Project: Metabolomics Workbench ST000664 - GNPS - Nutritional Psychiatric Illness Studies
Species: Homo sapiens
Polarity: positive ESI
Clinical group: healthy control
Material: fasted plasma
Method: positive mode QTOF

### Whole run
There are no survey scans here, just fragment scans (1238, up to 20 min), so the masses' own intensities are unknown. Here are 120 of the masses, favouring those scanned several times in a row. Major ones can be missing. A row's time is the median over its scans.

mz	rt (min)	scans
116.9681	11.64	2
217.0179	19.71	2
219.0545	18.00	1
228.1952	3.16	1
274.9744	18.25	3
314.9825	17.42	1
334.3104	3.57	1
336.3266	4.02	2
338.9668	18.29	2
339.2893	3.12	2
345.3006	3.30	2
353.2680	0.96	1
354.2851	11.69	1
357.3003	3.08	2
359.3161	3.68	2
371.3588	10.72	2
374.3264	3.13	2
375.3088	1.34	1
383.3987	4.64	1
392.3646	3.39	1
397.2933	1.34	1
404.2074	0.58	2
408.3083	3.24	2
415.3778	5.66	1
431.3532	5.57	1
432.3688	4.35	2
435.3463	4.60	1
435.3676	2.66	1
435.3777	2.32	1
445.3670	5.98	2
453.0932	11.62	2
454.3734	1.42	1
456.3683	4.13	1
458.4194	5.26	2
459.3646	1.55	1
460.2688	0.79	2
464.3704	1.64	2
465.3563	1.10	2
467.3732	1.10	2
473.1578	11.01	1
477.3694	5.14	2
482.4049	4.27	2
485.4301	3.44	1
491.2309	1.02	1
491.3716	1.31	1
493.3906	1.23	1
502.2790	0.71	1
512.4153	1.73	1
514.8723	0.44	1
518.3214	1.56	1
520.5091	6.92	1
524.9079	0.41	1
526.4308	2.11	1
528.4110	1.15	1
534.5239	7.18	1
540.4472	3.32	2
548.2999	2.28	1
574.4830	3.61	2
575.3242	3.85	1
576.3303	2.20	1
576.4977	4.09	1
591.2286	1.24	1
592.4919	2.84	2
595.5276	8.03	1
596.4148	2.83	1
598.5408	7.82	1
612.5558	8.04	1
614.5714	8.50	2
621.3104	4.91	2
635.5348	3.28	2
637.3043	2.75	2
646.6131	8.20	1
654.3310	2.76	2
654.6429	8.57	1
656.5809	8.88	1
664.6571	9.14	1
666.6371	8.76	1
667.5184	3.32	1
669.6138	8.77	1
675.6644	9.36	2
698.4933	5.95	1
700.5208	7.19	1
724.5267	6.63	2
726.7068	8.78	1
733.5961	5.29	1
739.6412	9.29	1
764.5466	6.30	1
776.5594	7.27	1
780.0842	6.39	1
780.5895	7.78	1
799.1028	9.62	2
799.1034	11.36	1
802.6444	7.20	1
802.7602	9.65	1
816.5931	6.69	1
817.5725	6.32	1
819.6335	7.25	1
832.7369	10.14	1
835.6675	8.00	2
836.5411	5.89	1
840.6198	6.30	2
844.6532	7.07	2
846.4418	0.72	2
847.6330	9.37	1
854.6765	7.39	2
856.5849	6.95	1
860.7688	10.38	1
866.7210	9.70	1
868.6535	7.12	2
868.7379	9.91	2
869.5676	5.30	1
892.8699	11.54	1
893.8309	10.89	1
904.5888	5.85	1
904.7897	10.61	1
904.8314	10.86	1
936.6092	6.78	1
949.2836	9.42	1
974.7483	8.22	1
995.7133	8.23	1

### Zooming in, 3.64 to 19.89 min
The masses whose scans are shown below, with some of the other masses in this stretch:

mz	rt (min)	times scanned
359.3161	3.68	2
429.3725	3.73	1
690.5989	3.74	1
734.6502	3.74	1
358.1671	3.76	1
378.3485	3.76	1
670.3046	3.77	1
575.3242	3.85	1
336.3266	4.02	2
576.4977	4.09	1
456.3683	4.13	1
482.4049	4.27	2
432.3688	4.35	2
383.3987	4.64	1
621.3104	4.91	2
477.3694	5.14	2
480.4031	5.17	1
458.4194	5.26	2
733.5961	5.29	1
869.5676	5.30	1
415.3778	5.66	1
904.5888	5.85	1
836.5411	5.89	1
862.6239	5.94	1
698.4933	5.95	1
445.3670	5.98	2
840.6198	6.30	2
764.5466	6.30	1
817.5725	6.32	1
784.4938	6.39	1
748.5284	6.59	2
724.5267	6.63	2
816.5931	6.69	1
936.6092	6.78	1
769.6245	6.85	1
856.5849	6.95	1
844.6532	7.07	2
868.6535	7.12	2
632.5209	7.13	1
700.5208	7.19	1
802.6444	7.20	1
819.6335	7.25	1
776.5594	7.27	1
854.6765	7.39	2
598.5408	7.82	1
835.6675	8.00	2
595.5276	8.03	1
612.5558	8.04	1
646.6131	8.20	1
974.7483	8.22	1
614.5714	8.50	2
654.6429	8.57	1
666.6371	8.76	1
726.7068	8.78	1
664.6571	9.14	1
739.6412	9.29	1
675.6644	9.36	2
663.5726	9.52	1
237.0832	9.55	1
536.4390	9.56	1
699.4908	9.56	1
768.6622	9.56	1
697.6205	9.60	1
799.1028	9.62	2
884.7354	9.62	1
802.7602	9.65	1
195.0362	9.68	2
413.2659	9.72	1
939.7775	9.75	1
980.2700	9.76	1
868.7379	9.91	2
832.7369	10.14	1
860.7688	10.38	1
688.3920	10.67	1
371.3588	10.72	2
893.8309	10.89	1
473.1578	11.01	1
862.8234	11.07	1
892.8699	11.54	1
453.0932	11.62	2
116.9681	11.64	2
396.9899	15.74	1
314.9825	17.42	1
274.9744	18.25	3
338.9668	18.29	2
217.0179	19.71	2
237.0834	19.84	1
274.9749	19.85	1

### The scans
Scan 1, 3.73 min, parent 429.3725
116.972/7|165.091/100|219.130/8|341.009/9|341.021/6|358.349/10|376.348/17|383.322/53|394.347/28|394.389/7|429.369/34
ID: Best ion formula, uncertain: C29H49O2+.
Peak formulas, by exact mass: 429.369 C29H49O2+ precursor; 165.091 C10H13O2+

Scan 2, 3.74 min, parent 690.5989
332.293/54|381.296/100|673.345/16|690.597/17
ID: The ion is C41H81NNaO5+. This ion alone may not settle the call.

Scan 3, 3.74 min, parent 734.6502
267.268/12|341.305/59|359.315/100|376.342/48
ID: A weak lead: MG 18:0, C21H42O4, [2M+NH4]+. This ion alone may not settle the call.
Peak formulas, by exact mass: 376.342 C21H46NO4+; 359.315 C21H43O4+; 341.305 C21H41O3+; 267.268 C18H35O+

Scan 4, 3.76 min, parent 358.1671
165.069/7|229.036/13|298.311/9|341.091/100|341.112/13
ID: Best ion formula, uncertain: C18H21FN5O2+. Some main peaks are unassigned, so the spectrum may be mixed.

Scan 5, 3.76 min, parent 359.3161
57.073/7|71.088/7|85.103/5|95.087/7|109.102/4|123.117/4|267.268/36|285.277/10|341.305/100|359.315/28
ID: Elutes with scan 3, and together they fit one molecule, C21H42O4, as [2M+NH4]+ there and [M+H]+ here. Level 3: C21H42O4 | [M+H]+ | MG 18:0 or isomer. Compound class: monoacylglycerol.
Peak formulas, by exact mass: 359.315 C21H43O4+ precursor; 341.305 C21H41O3+ (loss of H2O); 267.268 C18H35O+ (loss of C3H8O3); 123.117 C9H15+; 109.102 C8H13+; 95.087 C7H11+

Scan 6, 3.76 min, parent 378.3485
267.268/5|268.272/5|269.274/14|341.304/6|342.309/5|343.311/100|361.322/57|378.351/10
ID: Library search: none. Tentative formulas, best first: C23H44N3O+ 0.96. If right, neutral C23H43N3O, [M+H]+. Assuming C23H44N3O+: peaks explained: 361.322 C23H41N2O+, 343.311 C23H39N2+, 267.268 C18H35O+. Losses from the precursor: NH3 to 361.322, H2O + NH3 to 343.311.

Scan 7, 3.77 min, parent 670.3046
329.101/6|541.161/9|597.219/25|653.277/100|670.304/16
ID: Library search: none. Formula: undetermined.

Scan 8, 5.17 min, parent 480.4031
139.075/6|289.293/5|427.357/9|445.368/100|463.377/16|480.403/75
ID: The ion is C27H55NNaO4+. Class: Fatty Acyls. This ion alone may not settle the call.
Peak formulas, by exact mass: 480.403 C27H55NNaO4+ precursor; 463.377 C27H52NaO4+ (loss of NH3); 139.075 C8H11O2+

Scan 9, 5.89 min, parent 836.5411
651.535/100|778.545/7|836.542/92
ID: Lipid: PS 40:6 (C46H78NO10P, [M+H]+).

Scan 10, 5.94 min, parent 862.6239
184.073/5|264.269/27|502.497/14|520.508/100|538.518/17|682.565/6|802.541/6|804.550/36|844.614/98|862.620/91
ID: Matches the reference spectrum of Hex2Cer 18:1;O2/16:0: C46H87NO13, ion [M+H]+. Compound class: dihexosylceramide.
Peak formulas, by exact mass: 862.620 C46H88NO13+ precursor; 804.550 C42H78NO13+ (loss of C4H10); 682.565 C40H76NO7+; 538.518 C34H68NO3+; 520.508 C34H66NO2+; 502.497 C34H64NO+; 264.269 C18H34N+

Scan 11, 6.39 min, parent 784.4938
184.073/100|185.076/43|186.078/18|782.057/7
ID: Formula only (level 4): ion C45H71NO8P+; adduct uncertain.
Peak formulas, by exact mass: 184.073 C5H15NO4P+

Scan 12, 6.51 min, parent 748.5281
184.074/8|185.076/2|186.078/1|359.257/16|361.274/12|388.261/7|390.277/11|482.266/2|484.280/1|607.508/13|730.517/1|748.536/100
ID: Ion C43H67FN7O3+; neutral C43H66FN7O3, RDBE 14; structure open.
Peak formulas, by exact mass: 748.536 C43H67FN7O3+ precursor; 730.517 C43H65FN7O2+ (loss of H2O); 482.266 C25H33FN7O2+

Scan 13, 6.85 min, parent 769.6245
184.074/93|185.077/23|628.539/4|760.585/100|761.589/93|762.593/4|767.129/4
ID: The ion is best explained as C44H86N2O6P+.
Peak formulas, by exact mass: 184.074 C5H15NO4P+

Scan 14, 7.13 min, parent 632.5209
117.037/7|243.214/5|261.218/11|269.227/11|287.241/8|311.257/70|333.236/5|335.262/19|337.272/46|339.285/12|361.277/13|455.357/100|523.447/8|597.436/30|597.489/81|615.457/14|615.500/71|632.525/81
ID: diacylglycerol; DG 36:5; C39H66O5; [M+NH4]+.
Peak formulas, by exact mass: 632.525 C39H70NO5+ precursor; 615.500 C39H67O5+ (loss of NH3); 597.489 C39H65O4+ (loss of H2O + NH3); 337.272 C21H37O3+; 335.262 C24H33N+•; 311.257 C19H35O3+; 269.227 C20H29+

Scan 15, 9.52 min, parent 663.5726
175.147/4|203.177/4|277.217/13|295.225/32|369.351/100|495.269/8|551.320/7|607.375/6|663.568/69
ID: Best ion formula, uncertain: C45H75O3+. This ion alone may not settle the call.
Peak formulas, by exact mass: 663.568 C45H75O3+ precursor; 369.351 C27H45+; 277.217 C18H29O2+

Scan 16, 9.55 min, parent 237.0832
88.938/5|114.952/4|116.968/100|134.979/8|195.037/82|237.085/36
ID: Reads as inorganic or metal-containing ion.

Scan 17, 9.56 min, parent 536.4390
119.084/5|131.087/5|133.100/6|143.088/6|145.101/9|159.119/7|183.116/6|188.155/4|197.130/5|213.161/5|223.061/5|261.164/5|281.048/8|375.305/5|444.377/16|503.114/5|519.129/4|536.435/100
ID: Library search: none. Formula: undetermined. Small ions: 145.101 C11H13+, 131.087 C10H11+.

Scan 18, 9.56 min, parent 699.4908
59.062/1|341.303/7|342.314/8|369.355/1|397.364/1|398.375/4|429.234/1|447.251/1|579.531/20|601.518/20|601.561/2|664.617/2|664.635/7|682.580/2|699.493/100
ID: Best ion formula, uncertain: C39H72O8P+. A better scan would help confirm this.
Peak formulas, by exact mass: 699.493 C39H72O8P+ precursor; 601.518 C39H69O4+ (loss of H3PO4); 447.251 C22H40O7P+; 369.355 C27H45+

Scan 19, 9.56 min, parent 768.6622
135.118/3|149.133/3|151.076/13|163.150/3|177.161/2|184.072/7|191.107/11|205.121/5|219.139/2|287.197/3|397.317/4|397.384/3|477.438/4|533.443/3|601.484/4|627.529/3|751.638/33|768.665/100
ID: C53H86NO2+; most likely C53H82O2 as [M+NH4]+. No structure assigned.
Peak formulas, by exact mass: 768.665 C53H86NO2+ precursor; 751.638 C53H83O2+ (loss of NH3); 601.484 C41H63NO2+•; 397.384 C29H49+; 219.139 C14H19O2+; 191.107 C12H15O2+; 151.076 C9H11O2+; 149.133 C11H17+

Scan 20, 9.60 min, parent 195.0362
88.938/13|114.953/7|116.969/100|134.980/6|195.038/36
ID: Reads as inorganic or metal-containing ion.

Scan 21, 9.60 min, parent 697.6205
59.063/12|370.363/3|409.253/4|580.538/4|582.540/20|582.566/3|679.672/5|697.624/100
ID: Reads as inorganic or metal-containing ion. A better scan would help confirm this.

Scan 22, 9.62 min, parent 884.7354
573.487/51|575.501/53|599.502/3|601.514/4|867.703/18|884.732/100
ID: Best ion formula, uncertain: C55H98NO7+.
Peak formulas, by exact mass: 884.732 C55H98NO7+ precursor; 599.502 C39H67O4+; 575.501 C37H67O4+; 573.487 C37H65O4+

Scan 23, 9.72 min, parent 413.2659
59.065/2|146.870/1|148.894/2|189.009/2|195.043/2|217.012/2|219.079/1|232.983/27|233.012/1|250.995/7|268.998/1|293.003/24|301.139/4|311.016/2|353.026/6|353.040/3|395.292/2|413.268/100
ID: Best ion formula, uncertain: C24H38NaO4+.

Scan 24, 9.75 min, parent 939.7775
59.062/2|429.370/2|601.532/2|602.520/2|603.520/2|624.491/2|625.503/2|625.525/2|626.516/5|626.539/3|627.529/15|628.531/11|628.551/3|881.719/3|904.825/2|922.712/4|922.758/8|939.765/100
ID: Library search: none. Formula: undetermined. Losses from the precursor: NH3 to 922.758.

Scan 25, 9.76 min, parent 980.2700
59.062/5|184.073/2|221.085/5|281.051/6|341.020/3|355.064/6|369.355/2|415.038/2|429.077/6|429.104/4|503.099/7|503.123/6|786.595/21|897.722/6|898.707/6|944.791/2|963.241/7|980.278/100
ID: Reads as siloxane background ion. A better scan would help confirm this.

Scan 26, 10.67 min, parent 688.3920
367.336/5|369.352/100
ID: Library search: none. Tentative formulas, best first: C34H58NO13+ 0.13.

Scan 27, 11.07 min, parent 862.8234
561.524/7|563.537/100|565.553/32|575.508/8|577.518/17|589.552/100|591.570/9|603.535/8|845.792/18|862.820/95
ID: Best ion formula, uncertain: C55H108NO5+. This ion alone may not settle the call.

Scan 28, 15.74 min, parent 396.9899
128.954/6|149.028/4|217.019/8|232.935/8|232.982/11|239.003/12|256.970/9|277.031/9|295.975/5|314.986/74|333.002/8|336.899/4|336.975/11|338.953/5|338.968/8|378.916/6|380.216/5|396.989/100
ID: Reads as inorganic or metal-containing ion. A better scan would help confirm this.

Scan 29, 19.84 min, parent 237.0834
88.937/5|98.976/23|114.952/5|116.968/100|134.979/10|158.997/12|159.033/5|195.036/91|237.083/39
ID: Reads as inorganic or metal-containing ion.

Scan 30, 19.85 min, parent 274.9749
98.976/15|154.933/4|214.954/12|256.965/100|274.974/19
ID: Reads as inorganic or metal-containing ion.

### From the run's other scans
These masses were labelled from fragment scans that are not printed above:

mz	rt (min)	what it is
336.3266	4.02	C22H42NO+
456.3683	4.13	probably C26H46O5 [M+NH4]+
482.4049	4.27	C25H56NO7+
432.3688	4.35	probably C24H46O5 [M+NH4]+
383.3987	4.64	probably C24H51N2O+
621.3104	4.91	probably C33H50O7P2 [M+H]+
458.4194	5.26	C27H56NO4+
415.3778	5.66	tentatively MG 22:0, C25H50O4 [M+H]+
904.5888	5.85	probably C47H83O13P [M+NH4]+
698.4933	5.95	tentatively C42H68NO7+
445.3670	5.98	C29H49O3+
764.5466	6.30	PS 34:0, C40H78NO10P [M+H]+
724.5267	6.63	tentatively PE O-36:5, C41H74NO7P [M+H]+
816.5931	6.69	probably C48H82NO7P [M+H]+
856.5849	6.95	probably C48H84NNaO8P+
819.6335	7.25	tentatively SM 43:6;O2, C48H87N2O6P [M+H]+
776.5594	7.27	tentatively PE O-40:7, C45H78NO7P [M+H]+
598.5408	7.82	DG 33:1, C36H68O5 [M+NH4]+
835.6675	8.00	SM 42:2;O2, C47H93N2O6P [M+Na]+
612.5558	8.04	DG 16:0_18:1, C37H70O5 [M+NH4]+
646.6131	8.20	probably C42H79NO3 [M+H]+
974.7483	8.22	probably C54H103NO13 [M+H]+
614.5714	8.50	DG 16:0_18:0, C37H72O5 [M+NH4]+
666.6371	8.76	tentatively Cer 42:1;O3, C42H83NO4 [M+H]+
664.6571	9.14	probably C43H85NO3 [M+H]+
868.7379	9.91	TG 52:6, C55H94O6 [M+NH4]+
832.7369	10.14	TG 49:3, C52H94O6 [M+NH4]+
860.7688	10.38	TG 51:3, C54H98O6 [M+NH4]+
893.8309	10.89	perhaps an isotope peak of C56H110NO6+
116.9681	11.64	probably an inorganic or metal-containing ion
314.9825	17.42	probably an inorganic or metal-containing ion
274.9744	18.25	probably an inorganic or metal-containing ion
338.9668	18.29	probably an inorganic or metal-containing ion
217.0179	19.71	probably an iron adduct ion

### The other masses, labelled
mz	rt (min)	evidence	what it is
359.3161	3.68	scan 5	tentatively MG 18:0 or an isomer, C21H42O4 [M+H]+
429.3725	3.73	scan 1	tentatively C29H49O2+
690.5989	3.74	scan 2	probably C41H81NNaO5+
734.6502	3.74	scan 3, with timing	probably [2M+NH4]+ of the molecule that gives 359.3161 (tentatively MG 18:0 or an isomer)
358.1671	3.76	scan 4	tentatively C18H21FN5O2+ (the spectrum may be mixed)
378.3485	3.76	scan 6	unknown
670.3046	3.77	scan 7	unknown
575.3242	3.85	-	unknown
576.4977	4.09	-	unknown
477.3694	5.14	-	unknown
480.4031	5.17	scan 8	probably C27H55NNaO4+
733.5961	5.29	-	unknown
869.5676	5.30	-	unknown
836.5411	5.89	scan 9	PS 40:6, C46H78NO10P [M+H]+
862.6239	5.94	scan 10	putatively Hex2Cer 18:1;O2/16:0, C46H87NO13 [M+H]+
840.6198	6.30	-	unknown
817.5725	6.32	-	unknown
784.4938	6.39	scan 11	C45H71NO8P+
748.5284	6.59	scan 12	C43H67FN7O3+
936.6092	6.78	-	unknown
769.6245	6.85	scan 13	C44H86N2O6P+
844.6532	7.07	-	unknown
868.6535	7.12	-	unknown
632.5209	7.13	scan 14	DG 36:5, C39H66O5 [M+NH4]+
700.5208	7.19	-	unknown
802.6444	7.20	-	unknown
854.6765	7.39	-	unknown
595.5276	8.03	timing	probably [M+H]+ of the molecule that gives 612.5558 (DG 16:0_18:1)
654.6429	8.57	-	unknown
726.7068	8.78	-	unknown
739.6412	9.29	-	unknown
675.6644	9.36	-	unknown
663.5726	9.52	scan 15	tentatively C45H75O3+
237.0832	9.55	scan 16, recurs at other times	probably an inorganic or metal-containing ion (perhaps background, or a peak's tail)
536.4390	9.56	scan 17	unknown
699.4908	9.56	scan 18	tentatively C39H72O8P+
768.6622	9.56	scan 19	probably C53H82O2 [M+NH4]+
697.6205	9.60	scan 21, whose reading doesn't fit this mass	unknown
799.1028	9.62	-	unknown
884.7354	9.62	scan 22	tentatively C55H98NO7+
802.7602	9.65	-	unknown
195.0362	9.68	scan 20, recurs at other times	probably an inorganic or metal-containing ion (perhaps background, or a peak's tail)
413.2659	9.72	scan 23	tentatively C24H38NaO4+
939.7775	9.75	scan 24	unknown
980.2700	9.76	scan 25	probably a siloxane background ion
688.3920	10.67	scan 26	unknown
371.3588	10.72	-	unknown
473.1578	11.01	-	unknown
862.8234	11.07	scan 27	tentatively C55H108NO5+
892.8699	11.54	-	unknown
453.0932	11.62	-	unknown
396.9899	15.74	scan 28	probably an inorganic or metal-containing ion
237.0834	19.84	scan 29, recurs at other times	probably an inorganic or metal-containing ion (perhaps background, or a peak's tail)
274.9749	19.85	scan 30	probably an inorganic or metal-containing ion

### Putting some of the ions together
- At 3.68 min, 2 masses probably come from one molecule, tentatively MG 18:0 or an isomer (C21H42O4): 359.3161 [M+H]+ and 734.6502 [2M+NH4]+.
- At 8.04 min, 2 masses probably come from one molecule, DG 16:0_18:1 (C37H70O5): 612.5558 [M+NH4]+ and 595.5276 [M+H]+.